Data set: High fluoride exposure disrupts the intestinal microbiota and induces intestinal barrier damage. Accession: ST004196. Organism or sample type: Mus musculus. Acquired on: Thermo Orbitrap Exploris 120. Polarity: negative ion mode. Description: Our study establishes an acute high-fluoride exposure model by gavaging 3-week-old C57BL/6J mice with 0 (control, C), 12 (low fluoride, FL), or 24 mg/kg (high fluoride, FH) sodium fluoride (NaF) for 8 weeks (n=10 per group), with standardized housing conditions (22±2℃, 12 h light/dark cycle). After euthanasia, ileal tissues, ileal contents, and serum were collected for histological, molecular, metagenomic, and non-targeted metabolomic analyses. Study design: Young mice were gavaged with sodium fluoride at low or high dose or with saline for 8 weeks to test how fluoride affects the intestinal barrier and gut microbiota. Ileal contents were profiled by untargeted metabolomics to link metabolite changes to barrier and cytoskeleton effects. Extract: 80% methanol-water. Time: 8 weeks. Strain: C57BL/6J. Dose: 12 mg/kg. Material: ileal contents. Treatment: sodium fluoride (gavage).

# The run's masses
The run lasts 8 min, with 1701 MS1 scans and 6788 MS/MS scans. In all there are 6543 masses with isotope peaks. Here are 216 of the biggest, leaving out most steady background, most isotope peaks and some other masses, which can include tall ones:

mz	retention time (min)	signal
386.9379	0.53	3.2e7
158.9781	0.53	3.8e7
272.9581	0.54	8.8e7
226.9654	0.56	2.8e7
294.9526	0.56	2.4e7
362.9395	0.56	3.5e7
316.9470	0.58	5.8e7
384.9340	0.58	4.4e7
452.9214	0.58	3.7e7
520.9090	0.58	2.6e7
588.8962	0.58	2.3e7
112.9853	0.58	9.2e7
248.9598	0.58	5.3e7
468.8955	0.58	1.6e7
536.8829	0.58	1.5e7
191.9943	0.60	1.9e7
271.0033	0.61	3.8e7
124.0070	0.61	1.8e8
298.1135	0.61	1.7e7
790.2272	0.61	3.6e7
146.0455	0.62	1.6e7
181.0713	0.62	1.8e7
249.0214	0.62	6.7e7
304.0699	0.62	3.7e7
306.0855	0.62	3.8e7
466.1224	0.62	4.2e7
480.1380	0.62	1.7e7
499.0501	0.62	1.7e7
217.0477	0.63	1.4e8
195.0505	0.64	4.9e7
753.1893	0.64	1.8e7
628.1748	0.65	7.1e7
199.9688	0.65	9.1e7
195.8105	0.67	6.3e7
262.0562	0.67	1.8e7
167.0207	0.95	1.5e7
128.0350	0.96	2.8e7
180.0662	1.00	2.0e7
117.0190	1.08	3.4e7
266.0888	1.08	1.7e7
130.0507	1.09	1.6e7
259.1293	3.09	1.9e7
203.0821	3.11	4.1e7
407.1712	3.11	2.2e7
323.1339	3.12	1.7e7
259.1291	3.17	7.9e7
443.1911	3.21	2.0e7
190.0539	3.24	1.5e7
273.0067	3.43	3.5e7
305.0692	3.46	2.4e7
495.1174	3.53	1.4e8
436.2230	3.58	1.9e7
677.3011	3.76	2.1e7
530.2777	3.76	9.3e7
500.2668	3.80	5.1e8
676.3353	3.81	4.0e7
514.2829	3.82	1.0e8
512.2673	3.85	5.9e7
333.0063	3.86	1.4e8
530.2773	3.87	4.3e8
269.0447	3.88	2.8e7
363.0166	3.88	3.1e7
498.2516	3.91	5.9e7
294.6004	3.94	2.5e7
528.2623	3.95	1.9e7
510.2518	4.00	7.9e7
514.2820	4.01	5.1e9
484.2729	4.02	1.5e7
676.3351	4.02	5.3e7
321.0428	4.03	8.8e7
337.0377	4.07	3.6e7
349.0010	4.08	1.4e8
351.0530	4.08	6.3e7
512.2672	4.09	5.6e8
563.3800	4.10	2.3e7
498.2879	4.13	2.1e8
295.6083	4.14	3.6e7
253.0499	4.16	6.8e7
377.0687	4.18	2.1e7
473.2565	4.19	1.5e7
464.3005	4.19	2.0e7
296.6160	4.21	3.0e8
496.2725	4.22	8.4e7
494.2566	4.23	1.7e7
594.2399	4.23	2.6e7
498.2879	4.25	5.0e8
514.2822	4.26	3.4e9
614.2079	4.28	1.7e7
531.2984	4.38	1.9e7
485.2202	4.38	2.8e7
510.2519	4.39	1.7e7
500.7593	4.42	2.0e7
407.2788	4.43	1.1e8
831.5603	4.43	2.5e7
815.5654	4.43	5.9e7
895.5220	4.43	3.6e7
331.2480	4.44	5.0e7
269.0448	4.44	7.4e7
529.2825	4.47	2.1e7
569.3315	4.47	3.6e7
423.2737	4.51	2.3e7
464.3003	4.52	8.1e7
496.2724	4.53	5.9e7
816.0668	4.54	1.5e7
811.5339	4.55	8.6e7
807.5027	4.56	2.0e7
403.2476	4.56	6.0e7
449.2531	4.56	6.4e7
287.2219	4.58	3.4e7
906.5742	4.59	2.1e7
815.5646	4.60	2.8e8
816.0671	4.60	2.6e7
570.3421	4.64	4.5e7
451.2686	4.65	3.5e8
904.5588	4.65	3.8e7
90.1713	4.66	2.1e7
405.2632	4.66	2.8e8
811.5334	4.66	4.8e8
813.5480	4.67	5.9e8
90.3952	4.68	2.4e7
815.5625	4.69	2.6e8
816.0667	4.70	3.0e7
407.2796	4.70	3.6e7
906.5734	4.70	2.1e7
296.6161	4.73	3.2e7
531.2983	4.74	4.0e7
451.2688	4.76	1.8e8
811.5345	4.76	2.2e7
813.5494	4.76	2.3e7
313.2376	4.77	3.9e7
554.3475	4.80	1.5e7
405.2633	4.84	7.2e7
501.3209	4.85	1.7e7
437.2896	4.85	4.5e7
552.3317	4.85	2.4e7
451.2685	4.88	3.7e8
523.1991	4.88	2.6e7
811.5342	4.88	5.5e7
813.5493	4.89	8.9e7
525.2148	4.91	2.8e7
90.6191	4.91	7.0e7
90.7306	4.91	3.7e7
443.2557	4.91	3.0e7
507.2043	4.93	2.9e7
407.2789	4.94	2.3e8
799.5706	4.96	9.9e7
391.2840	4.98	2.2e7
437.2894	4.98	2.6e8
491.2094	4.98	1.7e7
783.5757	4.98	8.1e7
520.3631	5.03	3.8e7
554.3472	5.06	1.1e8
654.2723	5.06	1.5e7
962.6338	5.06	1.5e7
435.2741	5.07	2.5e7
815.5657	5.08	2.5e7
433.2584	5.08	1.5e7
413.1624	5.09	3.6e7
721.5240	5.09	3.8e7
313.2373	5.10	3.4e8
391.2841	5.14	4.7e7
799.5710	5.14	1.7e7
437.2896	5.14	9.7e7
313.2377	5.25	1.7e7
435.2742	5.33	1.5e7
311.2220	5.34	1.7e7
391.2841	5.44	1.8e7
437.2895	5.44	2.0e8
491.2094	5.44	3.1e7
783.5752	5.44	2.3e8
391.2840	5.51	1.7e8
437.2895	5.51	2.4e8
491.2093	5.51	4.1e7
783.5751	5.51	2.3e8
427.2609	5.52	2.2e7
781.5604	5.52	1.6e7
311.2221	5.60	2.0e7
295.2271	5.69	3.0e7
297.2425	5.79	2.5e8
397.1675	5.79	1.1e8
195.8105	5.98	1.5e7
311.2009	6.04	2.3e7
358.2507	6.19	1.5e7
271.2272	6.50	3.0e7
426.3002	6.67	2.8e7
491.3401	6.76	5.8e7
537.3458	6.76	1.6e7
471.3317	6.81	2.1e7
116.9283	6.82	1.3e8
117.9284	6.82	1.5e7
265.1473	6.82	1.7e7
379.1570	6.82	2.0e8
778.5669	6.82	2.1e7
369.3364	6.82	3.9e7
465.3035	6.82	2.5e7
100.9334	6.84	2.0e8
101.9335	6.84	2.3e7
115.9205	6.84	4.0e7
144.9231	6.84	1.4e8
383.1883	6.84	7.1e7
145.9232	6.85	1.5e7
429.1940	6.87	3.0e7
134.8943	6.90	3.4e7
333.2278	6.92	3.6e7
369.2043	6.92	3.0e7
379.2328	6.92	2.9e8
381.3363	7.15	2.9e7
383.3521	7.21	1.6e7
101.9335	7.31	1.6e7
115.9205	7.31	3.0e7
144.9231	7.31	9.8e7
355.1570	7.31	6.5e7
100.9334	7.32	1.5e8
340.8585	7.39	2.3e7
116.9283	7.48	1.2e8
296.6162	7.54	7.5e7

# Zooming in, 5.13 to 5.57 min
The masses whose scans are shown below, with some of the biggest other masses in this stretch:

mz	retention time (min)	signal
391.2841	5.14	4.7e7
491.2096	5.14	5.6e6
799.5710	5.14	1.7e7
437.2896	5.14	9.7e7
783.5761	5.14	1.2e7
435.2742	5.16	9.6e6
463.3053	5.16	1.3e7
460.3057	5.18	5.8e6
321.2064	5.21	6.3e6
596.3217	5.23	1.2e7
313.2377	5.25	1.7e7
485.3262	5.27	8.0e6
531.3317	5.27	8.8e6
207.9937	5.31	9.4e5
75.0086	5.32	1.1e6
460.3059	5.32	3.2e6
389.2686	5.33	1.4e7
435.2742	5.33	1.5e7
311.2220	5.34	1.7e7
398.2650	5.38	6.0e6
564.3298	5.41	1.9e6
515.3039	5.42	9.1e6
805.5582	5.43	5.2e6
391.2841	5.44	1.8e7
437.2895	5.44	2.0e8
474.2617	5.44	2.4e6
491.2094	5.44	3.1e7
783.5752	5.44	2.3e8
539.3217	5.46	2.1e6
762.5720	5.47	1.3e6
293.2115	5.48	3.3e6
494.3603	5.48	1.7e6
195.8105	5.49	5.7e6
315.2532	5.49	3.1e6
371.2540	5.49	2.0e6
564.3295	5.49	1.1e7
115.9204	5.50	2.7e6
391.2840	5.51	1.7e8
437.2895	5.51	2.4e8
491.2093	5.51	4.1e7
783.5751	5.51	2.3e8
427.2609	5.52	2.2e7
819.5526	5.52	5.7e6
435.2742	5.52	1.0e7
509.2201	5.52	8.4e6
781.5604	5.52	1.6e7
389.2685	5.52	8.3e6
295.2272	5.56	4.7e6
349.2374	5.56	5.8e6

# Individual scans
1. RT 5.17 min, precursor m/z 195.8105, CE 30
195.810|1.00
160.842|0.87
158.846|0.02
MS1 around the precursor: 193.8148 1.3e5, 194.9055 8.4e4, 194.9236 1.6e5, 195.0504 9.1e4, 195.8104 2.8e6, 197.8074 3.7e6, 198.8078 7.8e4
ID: Likely inorganic or metal-containing ion. Estimated probability 0.80.

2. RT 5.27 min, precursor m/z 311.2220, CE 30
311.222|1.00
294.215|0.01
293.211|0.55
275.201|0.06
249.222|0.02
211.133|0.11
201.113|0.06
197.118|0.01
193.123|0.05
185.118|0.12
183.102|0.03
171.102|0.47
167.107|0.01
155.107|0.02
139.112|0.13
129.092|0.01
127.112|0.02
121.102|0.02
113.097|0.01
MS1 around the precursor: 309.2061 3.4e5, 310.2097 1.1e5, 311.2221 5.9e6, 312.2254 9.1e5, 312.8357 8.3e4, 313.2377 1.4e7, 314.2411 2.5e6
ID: The ion is C18H31O4-. Estimated probability 1.00. Likely class: Fatty Acyls.
Assigned peaks:
- 121.102: C9H13- (loss of C9H18O4)
- 127.112: C8H15O- (loss of C10H16O3)
- 139.112: C9H15O- (loss of C9H16O3)
- 155.107: C9H15O2- (loss of C9H16O2)
- 171.102: C9H15O3- (loss of C9H16O)
- 183.102: C10H15O3- (loss of C8H16O)
- 185.118: C10H17O3- (loss of C8H14O)
- 193.123: C12H17O2- (loss of C6H14O2)
- 201.113: C10H17O4- (loss of C8H14)
- 211.133: C12H19O3- (loss of C6H12O)
- 275.201: C18H27O2- (loss of 2 H2O)
- 293.211: C18H29O3- (loss of H2O)
- 311.222: precursor

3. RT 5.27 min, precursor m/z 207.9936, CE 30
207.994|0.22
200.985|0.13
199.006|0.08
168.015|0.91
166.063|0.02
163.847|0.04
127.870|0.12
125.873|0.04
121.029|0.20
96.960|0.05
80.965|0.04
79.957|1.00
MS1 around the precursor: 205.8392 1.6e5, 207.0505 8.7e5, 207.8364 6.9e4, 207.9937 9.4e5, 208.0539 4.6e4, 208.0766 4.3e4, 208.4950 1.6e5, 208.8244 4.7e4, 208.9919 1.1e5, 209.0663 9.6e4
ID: Likely inorganic or metal-containing ion. A better scan would help confirm this. Estimated probability 0.78.

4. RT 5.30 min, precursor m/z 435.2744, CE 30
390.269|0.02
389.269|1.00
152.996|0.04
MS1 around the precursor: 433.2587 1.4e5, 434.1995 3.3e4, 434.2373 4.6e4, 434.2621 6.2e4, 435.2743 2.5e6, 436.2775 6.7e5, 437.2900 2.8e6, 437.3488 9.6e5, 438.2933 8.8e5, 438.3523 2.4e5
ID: The ion is C25H39O6-. Estimated probability 1.00. Likely class: Steroids and steroid derivatives.
Assigned peaks:
- 389.269: C24H37O4- (loss of CH2O2)

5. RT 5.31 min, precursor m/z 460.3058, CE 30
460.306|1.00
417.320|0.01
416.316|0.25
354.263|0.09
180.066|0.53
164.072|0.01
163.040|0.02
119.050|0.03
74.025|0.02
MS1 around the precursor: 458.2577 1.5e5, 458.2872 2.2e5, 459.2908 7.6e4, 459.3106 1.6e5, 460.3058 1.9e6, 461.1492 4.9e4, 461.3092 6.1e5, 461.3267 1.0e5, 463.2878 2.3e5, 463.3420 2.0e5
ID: C27H42NO5-; most likely C27H43NO5 as [M-H]-. No structure assigned. Estimated probability 0.99. Likely class: Carboxylic acids and derivatives.
Assigned peaks:
- 74.025: C2H4NO2-
- 119.050: C8H7O-
- 163.040: C9H7O3-
- 180.066: C9H10NO3-
- 354.263: C20H36NO4- (loss of C7H6O)
- 416.316: C26H42NO3- (loss of CO2)
- 460.306: precursor

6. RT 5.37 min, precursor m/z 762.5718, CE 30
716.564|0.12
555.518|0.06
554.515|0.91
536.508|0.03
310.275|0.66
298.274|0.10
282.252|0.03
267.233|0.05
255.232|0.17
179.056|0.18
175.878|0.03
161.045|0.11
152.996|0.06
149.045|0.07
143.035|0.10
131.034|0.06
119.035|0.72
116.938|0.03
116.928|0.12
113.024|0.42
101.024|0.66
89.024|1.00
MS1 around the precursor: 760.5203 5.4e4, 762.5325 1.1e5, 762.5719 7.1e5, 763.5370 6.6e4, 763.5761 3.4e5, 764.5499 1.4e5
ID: The ion is C41H80NO11-. Estimated probability 0.97.
Assigned peaks:
- 89.024: C3H5O3-
- 101.024: C4H5O3-
- 113.024: C5H5O3-
- 119.035: C4H7O4-
- 131.034: C5H7O4-
- 143.035: C6H7O4-
- 149.045: C5H9O5-
- 161.045: C6H9O5-
- 179.056: C6H11O6-
- 255.232: C16H31O2-
- 267.233: C17H31O2-
- 298.274: C18H36NO2-
- 310.275: C19H36NO2-
- 554.515: C34H68NO4-

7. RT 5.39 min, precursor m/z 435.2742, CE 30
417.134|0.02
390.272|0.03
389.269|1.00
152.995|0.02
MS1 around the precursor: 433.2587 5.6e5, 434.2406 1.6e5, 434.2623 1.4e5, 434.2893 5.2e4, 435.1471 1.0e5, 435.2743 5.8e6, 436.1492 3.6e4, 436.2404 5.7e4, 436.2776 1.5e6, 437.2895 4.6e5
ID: The ion is C25H39O6-. Estimated probability 0.98. Likely class: Steroids and steroid derivatives.
Assigned peaks:
- 389.269: C24H37O4- (loss of CH2O2)

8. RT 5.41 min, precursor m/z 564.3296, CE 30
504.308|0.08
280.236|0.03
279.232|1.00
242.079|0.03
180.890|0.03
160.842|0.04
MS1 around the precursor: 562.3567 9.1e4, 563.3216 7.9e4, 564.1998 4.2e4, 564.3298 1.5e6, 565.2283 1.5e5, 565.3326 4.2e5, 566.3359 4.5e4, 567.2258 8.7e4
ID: LPC 18:2, C26H50NO7P, [M+HCOO]-; lysophosphatidylcholine by its class-specific fragments.
Assigned peaks:
- 279.232: C18H31O2-
- 504.308: C25H47NO7P- (loss of C2H4O2)

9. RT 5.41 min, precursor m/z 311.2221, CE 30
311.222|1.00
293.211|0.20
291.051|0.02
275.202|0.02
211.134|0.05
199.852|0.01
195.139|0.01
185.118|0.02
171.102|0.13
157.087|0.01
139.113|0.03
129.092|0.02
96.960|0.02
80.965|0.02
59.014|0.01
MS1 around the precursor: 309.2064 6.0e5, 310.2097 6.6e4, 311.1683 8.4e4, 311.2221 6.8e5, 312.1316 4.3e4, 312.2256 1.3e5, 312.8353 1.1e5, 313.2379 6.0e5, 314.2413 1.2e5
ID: The ion is C18H31O4-. Estimated probability 1.00. Likely class: Fatty Acyls.
Assigned peaks:
- 59.014: C2H3O2-
- 129.092: C7H13O2- (loss of C11H18O2)
- 139.113: C9H15O- (loss of C9H16O3)
- 157.087: C8H13O3- (loss of C10H18O)
- 171.102: C9H15O3- (loss of C9H16O)
- 185.118: C10H17O3- (loss of C8H14O)
- 195.139: C12H19O2- (loss of C6H12O2)
- 211.134: C12H19O3- (loss of C6H12O)
- 275.202: C18H27O2- (loss of 2 H2O)
- 293.211: C18H29O3- (loss of H2O)
- 311.222: precursor

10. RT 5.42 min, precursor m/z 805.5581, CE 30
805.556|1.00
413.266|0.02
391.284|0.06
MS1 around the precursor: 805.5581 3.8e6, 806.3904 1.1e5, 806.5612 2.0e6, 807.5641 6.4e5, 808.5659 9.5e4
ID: The ion is C48H78NaO8-. This ion alone may not settle the call. Estimated probability 0.93.
Assigned peaks:
- 391.284: C24H39O4-
- 413.266: C24H38NaO4-
- 805.556: precursor

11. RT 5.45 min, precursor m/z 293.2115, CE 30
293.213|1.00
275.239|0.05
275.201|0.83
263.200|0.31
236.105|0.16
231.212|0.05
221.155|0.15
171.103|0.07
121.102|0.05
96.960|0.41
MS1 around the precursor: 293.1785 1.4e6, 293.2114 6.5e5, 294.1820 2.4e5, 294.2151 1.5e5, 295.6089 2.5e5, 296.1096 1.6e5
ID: A weak lead: FA 18:3;O, C18H30O3, [M-H]-. Estimated probability 0.58. The spectrum may be mixed.
Assigned peaks:
- 121.102: C9H13- (loss of C9H16O3)
- 171.103: C9H15O3- (loss of C9H14)
- 221.155: C14H21O2- (loss of C4H8O)
- 231.212: C17H27- (loss of CH2O3)
- 263.200: C17H27O2- (loss of CH2O)
- 275.201: C18H27O2- (loss of H2O)
- 293.213: precursor

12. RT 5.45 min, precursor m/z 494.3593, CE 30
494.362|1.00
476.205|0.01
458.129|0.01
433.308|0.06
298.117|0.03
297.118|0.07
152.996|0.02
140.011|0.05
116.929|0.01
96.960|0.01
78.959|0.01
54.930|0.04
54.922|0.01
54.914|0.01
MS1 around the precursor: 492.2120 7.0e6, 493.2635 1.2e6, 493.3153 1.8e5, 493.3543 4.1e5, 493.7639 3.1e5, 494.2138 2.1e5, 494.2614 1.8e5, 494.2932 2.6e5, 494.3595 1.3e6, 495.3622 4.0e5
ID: Tentative composition C25H53NO6P-. A better scan would help confirm this.

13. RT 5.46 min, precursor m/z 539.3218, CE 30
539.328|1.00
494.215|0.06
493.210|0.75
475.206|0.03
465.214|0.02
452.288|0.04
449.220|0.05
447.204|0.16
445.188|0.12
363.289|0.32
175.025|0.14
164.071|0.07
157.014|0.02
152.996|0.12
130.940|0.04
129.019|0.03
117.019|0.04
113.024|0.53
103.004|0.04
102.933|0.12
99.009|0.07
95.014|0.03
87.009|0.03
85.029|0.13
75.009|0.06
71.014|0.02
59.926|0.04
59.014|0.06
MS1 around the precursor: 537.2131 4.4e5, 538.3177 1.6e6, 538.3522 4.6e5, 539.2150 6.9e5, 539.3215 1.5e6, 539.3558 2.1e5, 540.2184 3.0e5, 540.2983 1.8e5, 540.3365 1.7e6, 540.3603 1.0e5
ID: Mass differences fit C6H8O6 to 363.289. No confident formula. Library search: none.

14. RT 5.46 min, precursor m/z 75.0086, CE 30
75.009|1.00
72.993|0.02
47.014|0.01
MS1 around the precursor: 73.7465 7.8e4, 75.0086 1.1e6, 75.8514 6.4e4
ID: The ion is C2H3O3-. A better scan would help confirm this.

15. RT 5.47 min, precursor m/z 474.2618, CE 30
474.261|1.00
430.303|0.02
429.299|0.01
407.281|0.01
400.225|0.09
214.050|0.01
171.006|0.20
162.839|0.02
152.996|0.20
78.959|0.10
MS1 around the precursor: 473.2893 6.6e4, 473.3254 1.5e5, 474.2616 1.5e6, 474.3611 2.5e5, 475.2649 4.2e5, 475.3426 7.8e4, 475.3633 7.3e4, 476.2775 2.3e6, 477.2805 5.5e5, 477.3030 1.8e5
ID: Tentative composition C23H41NO7P-. Estimated probability 0.78. Likely class: Glycerophospholipids.
Assigned peaks:
- 78.959: O3P-
- 152.996: C3H6O5P-
- 171.006: C3H8O6P-
- 214.050: C12H8NO3-
- 400.225: C20H35NO5P- (loss of C3H6O2)
- 474.261: precursor

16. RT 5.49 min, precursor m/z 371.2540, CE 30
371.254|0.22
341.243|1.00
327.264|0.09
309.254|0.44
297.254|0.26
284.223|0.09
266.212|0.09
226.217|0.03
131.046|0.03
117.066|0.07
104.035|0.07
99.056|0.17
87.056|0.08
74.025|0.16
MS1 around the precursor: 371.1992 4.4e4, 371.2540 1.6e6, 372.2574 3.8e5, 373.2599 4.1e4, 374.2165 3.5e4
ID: [M-H]- of C19H36N2O5; a weak lead is CCCCCCCCCCCCCC(=O)NCC(=O)NC(CO)C(=O)O or something close to it. Estimated probability 0.53. Likely class: Carboxylic acids and derivatives.
Assigned peaks:
- 74.025: C2H4NO2-
- 87.056: C3H7N2O-
- 99.056: C4H7N2O-
- 104.035: C3H6NO3-
- 117.066: C4H9N2O2-
- 266.212: C16H28NO2- (loss of C3H7NO3)
- 284.223: C16H30NO3- (loss of C3H5NO2)
- 297.254: C17H33N2O2- (loss of C2H2O3)
- 309.254: C18H33N2O2- (loss of CH2O3)
- 327.264: C18H35N2O3- (loss of CO2)
- 341.243: C18H33N2O4- (loss of CH2O)
- 371.254: precursor

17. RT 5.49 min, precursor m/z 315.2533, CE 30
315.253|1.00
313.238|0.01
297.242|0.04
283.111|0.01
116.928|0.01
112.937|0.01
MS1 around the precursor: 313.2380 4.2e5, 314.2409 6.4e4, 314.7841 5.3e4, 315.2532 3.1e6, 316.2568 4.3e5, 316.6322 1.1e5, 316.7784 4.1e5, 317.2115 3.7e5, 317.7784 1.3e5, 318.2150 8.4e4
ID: C18H35O4-; most likely C18H36O4 as [M-H]-. No structure assigned. Estimated probability 0.90. Likely class: Fatty Acyls.
Possible structures for C18H36O4 [M-H]- (probability):
- 9,12-dihydroxy stearic acid, CCCCCCC(O)CCC(O)CCCCCCCC(=O)O (28%)
- 11,12-dihydroxyoctadecanoic acid, CCCCCCC(O)C(O)CCCCCCCCCC(=O)O (9%)
- 10,11-dihydroxy stearic acid, CCCCCCCC(O)C(O)CCCCCCCCC(=O)O (7%)
- 13,14-dihydroxy-octadecanoic acid, CCCCC(O)C(O)CCCCCCCCCCCC(=O)O (6%)
- 9,18-dihydroxyoctadecanoic acid, O=C(O)CCCCCCCC(O)CCCCCCCCCO (6%)
- not listed (44%)
Assigned peaks:
- 297.242: C18H33O3- (loss of H2O)
- 315.253: precursor

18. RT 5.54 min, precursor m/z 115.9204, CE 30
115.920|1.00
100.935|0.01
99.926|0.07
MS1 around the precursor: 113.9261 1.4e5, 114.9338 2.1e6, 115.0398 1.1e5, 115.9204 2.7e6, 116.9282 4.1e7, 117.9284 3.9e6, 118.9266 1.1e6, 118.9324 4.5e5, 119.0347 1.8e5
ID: Likely inorganic or metal-containing ion. Estimated probability 0.80.

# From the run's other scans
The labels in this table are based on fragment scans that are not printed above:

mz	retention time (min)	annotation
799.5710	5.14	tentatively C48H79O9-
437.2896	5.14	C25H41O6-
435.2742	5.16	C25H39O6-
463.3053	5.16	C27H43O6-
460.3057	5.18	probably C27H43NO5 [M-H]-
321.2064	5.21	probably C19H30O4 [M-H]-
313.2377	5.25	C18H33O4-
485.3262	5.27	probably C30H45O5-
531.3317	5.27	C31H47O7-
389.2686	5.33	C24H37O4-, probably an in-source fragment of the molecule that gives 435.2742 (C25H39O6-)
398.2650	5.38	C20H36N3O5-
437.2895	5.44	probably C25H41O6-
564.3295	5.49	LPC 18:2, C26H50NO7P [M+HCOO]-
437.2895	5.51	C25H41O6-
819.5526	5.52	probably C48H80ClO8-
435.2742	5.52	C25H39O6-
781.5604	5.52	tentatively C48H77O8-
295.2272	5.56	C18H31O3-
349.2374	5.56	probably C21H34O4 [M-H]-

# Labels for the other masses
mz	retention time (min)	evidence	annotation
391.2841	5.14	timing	probably [M-H]- of the molecule that gives 437.2896 (C24H40O4)
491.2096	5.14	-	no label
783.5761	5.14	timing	probably [2M-H]- of the molecule that gives 437.2896 (C24H40O4)
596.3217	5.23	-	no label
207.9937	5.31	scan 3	probably an inorganic or metal-containing ion
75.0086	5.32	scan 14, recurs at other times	probably C2H3O3- (perhaps background, or a peak's tail)
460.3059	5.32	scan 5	probably C27H43NO5 [M-H]-
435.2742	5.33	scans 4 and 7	C25H39O6-
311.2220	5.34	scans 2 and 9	C18H31O4-
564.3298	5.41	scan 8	LPC 18:2, C26H50NO7P [M+HCOO]-
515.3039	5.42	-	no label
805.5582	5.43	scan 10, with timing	probably [2M+Na-2H]- of the molecule that gives 437.2895 (C24H40O4)
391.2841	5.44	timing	probably [M-H]- of the molecule that gives 437.2895 (C24H40O4)
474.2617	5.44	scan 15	tentatively C23H41NO7P-
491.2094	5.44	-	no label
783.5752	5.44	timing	probably [2M-H]- of the molecule that gives 437.2895 (C24H40O4)
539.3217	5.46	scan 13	no label
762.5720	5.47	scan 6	C41H80NO11-
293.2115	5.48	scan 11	tentatively FA 18:3;O, C18H30O3 [M-H]- (the spectrum may be mixed)
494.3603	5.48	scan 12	tentatively C25H53NO6P-
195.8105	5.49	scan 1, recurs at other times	probably an inorganic or metal-containing ion (perhaps background, or a peak's tail)
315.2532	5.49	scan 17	probably C18H36O4 [M-H]-
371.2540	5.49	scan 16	tentatively CCCCCCCCCCCCCC(=O)NCC(=O)NC(CO)C(=O)O or an isomer, C19H36N2O5 [M-H]-
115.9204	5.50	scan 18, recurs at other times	probably an inorganic or metal-containing ion (perhaps background, or a peak's tail)
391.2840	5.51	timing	probably [M-H]- of the molecule that gives 437.2895 (C24H40O4)
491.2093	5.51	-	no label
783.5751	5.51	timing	probably [2M-H]- of the molecule that gives 437.2895 (C24H40O4)
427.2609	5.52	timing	probably [M+Cl]- of the molecule that gives 437.2895 (C24H40O4)
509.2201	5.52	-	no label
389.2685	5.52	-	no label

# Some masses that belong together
- At 5.14 min, 3 masses probably come from one molecule, C24H40O4: 437.2896 [M+HCOO]-, 391.2841 [M-H]- and 783.5761 [2M-H]-.
- At 5.44 min, 4 masses probably come from one molecule, C24H40O4: 437.2895 [M+HCOO]-, 391.2841 [M-H]-, 783.5752 [2M-H]- and 805.5582 [2M+Na-2H]-.
- At 5.51 min, 4 masses probably come from one molecule, C24H40O4: 437.2895 [M+HCOO]-, 391.2840 [M-H]-, 427.2609 [M+Cl]- and 783.5751 [2M-H]-.